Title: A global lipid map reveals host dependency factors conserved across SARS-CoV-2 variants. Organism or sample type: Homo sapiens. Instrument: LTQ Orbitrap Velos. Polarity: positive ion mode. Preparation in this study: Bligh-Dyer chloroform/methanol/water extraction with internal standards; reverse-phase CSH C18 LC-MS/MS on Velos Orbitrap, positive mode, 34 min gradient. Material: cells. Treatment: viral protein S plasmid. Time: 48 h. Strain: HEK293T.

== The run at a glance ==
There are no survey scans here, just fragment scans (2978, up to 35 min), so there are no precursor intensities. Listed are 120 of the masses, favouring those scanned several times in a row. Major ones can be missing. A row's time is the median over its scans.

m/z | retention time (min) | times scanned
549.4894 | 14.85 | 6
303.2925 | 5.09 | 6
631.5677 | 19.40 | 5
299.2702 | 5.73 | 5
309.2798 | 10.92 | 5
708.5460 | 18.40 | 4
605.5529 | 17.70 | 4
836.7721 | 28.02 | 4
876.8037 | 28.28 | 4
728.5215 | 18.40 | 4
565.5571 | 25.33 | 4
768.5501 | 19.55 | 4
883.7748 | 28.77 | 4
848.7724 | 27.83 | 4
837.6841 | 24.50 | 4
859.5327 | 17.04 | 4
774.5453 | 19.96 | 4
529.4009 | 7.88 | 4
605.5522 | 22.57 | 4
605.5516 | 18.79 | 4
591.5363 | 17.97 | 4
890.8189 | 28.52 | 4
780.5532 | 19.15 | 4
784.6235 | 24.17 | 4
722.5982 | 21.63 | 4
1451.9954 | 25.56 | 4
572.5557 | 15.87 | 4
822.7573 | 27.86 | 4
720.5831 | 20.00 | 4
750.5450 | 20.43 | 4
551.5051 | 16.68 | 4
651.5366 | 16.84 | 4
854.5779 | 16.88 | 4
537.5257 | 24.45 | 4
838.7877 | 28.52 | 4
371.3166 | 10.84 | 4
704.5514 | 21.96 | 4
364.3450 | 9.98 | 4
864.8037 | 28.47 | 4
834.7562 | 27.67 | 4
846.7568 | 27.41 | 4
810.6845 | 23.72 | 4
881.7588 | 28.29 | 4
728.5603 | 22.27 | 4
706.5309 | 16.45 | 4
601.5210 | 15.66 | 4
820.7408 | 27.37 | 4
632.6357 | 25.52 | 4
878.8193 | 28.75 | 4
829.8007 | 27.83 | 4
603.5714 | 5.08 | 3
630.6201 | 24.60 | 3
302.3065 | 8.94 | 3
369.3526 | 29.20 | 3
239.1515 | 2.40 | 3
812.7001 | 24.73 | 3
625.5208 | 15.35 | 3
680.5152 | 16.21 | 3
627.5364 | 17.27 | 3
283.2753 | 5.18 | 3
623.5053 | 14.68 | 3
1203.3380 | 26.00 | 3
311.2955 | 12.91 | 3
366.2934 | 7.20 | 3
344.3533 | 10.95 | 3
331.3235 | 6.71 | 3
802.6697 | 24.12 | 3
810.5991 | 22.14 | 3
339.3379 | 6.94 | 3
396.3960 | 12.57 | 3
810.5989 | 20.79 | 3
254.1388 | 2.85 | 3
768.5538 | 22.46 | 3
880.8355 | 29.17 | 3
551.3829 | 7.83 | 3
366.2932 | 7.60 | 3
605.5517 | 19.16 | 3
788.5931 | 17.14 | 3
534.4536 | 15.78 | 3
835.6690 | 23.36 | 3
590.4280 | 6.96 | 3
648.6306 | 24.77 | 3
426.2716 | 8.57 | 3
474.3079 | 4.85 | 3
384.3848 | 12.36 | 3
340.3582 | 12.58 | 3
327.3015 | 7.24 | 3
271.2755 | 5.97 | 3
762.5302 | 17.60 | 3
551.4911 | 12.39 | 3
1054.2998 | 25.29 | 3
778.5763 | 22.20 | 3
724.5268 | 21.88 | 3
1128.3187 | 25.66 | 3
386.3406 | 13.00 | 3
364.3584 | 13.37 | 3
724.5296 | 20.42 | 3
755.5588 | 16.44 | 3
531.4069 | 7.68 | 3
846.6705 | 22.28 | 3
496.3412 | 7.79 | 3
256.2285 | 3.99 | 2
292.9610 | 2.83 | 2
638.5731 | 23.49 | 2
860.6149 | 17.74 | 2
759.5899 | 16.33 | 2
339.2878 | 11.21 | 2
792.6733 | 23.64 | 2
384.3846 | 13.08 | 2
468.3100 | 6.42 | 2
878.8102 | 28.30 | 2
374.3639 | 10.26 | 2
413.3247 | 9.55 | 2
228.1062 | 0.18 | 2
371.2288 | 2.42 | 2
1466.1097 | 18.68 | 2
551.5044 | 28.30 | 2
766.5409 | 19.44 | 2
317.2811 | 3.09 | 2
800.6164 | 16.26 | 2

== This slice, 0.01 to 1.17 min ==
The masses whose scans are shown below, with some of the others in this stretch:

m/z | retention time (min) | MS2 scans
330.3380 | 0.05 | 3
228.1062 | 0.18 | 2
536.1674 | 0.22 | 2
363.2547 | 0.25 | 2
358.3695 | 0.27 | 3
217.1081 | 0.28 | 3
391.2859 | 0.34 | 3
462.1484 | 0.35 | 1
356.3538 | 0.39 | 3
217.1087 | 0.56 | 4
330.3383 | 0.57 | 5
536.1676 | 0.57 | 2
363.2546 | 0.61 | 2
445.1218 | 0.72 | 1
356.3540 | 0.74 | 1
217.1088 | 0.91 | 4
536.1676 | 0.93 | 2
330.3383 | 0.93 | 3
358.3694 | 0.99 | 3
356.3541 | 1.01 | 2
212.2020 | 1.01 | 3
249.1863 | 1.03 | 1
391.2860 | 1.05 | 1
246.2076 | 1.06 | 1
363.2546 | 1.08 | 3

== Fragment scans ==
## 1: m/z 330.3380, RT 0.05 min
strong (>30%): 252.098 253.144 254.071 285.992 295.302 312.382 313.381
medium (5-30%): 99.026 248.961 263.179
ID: Ion formula probably C20H44NO2+. Some main peaks are unassigned, so the spectrum may be mixed.

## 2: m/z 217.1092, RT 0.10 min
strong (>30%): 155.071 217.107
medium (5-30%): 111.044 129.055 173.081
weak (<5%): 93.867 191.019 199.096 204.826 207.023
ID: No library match. No confident formula. By mass alone: 173.081 C8H13O4+, 155.071 C8H11O3+.

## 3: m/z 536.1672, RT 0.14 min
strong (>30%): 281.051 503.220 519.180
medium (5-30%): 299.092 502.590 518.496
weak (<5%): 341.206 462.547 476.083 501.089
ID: Likely siloxane background ion. This scan alone may not settle the call. Confidence 0.93.

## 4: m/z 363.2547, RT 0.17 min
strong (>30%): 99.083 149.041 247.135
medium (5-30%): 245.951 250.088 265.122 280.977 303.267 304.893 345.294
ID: Ion formula probably C22H35O4+. Some main peaks are unassigned, so the spectrum may be mixed.

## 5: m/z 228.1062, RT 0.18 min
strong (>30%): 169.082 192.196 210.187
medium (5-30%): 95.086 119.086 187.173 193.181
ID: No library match. No confident formula. By mass alone: 119.086 C9H11+, 95.086 C7H11+.

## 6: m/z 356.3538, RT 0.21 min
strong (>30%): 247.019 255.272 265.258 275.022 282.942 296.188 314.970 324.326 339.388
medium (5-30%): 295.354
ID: Ion formula probably C22H46NO2+. Some main peaks are unassigned, so the spectrum may be mixed.

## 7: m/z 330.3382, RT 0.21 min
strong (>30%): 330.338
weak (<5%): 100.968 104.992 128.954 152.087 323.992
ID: Ion formula probably C20H44NO2+.

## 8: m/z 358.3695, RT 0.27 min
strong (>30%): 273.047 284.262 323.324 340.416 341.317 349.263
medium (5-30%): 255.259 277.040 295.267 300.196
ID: Ion formula probably C22H48NO2+. This scan alone may not settle the call. Some main peaks are unassigned, so the spectrum may be mixed.

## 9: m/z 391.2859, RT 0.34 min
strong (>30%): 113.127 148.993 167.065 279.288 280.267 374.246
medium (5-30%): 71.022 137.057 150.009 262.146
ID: Ion formula probably C24H39O4+. This scan alone may not settle the call. Some main peaks are unassigned, so the spectrum may be mixed.

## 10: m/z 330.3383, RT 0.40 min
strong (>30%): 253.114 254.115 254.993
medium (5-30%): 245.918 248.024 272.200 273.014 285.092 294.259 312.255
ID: Ion formula probably C20H44NO2+. This scan alone may not settle the call. Some main peaks are unassigned, so the spectrum may be mixed.

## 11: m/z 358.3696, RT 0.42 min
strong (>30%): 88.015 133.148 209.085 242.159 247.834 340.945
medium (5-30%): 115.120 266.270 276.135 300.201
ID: Ion formula probably C22H48NO2+. This scan alone may not settle the call. Some main peaks are unassigned, so the spectrum may be mixed.

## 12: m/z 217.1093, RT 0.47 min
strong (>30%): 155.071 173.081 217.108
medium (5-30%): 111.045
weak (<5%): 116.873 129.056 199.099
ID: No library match. No confident formula. By mass alone: 173.081 C8H13O4+, 155.071 C8H11O3+, 129.056 C6H9O3+, 111.045 C6H7O2+.

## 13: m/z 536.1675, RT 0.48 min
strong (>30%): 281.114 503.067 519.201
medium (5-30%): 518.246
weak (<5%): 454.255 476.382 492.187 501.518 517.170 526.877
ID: Likely siloxane background ion. This scan alone may not settle the call. Confidence 0.93.

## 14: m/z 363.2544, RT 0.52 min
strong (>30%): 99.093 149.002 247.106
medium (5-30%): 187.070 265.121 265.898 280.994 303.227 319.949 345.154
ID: Ion formula probably C22H35O4+. This scan alone may not settle the call. Some main peaks are unassigned, so the spectrum may be mixed.

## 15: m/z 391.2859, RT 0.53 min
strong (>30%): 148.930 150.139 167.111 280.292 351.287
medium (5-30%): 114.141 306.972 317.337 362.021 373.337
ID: Ion formula probably C24H39O4+. This scan alone may not settle the call. Some main peaks are unassigned, so the spectrum may be mixed.

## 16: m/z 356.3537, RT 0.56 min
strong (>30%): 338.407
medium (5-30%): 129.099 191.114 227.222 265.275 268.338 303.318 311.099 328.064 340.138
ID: Ion formula probably C22H46NO2+. Some main peaks are unassigned, so the spectrum may be mixed.

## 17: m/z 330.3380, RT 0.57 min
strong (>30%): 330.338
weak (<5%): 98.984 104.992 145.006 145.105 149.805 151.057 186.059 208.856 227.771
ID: Ion formula probably C20H44NO2+.

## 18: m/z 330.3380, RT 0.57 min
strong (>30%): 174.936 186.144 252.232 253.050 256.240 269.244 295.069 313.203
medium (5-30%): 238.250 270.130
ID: Ion formula probably C20H44NO2+. Some main peaks are unassigned, so the spectrum may be mixed.

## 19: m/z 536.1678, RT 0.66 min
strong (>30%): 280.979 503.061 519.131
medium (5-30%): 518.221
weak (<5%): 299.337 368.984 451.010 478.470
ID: Likely siloxane background ion. This scan alone may not settle the call. Confidence 0.93.

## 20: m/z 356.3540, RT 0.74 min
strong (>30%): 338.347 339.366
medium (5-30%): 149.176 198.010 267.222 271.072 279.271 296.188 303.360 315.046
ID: Ion formula probably C22H46NO2+. Some main peaks are unassigned, so the spectrum may be mixed.

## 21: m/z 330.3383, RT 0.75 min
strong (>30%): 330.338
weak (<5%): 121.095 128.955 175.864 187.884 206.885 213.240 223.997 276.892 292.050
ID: Ion formula probably C20H44NO2+. This scan alone may not settle the call.

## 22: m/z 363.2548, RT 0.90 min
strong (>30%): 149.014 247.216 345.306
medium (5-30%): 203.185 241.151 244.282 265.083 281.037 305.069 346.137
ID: Ion formula C22H35O4+; adduct and structure open. This scan alone may not settle the call. Some main peaks are unassigned, so the spectrum may be mixed.

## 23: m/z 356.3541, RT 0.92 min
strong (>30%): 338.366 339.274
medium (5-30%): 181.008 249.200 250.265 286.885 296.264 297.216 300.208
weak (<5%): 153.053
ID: Ion formula probably C22H46NO2+. Some main peaks are unassigned, so the spectrum may be mixed.

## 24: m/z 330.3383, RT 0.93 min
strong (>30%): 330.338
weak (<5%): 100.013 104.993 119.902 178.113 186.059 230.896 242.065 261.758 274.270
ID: Ion formula probably C20H44NO2+. This scan alone may not settle the call.

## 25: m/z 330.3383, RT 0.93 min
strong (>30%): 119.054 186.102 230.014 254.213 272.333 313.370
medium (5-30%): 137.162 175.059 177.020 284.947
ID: Ion formula probably C20H44NO2+. This scan alone may not settle the call. Some main peaks are unassigned, so the spectrum may be mixed.

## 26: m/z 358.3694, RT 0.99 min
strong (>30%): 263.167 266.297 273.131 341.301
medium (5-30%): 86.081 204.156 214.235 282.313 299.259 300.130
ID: Ion formula probably C22H48NO2+. Some main peaks are unassigned, so the spectrum may be mixed.

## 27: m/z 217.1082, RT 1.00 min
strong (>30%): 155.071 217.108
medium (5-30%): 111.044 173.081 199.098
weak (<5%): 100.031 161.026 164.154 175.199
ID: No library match. Candidate ion formulas, none certain: C10H17O5+, score 0.74. The first would be C10H16O5 as [M+H]+. Assuming C10H17O5+: fragment formulas: 173.081 C8H13O4+, 155.071 C8H11O3+, 111.044 C6H7O2+. Losses from the precursor: H2O to 199.098.

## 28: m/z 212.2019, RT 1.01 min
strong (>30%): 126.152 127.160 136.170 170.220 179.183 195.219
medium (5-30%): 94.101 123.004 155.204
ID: Ion formula probably C13H26NO+. This scan alone may not settle the call. Some main peaks are unassigned, so the spectrum may be mixed.

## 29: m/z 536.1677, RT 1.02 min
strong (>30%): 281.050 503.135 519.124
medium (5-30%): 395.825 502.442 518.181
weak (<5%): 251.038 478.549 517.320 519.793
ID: Likely siloxane background ion. This scan alone may not settle the call. Confidence 0.93.

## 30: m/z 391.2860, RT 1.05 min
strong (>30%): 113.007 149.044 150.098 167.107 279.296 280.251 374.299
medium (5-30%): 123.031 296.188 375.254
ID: Ion formula probably C24H39O4+. This scan alone may not settle the call. Some main peaks are unassigned, so the spectrum may be mixed.

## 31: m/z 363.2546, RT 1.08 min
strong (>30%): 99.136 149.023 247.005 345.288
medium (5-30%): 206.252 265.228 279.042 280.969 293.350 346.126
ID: Ion formula probably C22H35O4+. This scan alone may not settle the call. Some main peaks are unassigned, so the spectrum may be mixed.

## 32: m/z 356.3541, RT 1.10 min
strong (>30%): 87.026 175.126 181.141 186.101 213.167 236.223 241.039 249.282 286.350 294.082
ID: Ion formula C22H46NO2+; adduct and structure open. This scan alone may not settle the call. Some main peaks are unassigned, so the spectrum may be mixed.

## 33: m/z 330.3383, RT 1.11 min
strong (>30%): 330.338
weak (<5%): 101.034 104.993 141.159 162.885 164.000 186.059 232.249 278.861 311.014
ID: Ion formula probably C20H44NO2+. This scan alone may not settle the call.

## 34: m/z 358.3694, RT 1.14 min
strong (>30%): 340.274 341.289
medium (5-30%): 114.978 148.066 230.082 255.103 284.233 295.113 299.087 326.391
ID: Ion formula probably C22H48NO2+. Some main peaks are unassigned, so the spectrum may be mixed.

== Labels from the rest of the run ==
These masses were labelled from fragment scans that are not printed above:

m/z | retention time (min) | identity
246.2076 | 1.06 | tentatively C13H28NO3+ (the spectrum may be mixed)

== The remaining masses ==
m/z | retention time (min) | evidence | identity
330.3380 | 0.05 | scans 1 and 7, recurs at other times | tentatively C20H44NO2+ (the spectrum may be mixed) (perhaps background, or a peak's tail)
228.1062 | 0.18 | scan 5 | unknown
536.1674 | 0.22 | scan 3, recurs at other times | probably a siloxane background ion (perhaps background, or a peak's tail)
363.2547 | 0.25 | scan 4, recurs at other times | tentatively C22H35O4+ (the spectrum may be mixed) (perhaps background, or a peak's tail)
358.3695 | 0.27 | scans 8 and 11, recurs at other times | tentatively C22H48NO2+ (the spectrum may be mixed) (perhaps background, or a peak's tail)
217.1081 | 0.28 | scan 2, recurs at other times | unknown (perhaps background, or a peak's tail)
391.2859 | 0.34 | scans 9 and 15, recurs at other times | tentatively C24H39O4+ (the spectrum may be mixed) (perhaps background, or a peak's tail)
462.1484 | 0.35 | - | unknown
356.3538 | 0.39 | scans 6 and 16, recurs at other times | tentatively C22H46NO2+ (the spectrum may be mixed) (perhaps background, or a peak's tail)
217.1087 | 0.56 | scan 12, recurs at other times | unknown (perhaps background, or a peak's tail)
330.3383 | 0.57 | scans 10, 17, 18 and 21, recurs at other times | tentatively C20H44NO2+ (the spectrum may be mixed) (perhaps background, or a peak's tail)
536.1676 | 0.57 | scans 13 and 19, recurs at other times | probably a siloxane background ion (perhaps background, or a peak's tail)
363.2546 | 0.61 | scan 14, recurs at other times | tentatively C22H35O4+ (the spectrum may be mixed) (perhaps background, or a peak's tail)
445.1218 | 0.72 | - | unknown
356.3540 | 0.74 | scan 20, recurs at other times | tentatively C22H46NO2+ (the spectrum may be mixed) (perhaps background, or a peak's tail)
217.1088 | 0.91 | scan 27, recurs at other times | unknown (perhaps background, or a peak's tail)
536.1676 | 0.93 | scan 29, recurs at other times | probably a siloxane background ion (perhaps background, or a peak's tail)
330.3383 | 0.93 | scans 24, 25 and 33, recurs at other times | tentatively C20H44NO2+ (perhaps background, or a peak's tail)
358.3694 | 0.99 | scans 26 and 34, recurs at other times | tentatively C22H48NO2+ (the spectrum may be mixed) (perhaps background, or a peak's tail)
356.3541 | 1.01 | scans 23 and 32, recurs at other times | tentatively C22H46NO2+ (the spectrum may be mixed) (perhaps background, or a peak's tail)
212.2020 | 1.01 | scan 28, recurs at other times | tentatively C13H26NO+ (the spectrum may be mixed) (perhaps background, or a peak's tail)
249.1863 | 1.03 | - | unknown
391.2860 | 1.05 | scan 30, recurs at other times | tentatively C24H39O4+ (the spectrum may be mixed) (perhaps background, or a peak's tail)
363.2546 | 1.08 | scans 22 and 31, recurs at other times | probably C22H35O4+ (the spectrum may be mixed) (perhaps background, or a peak's tail)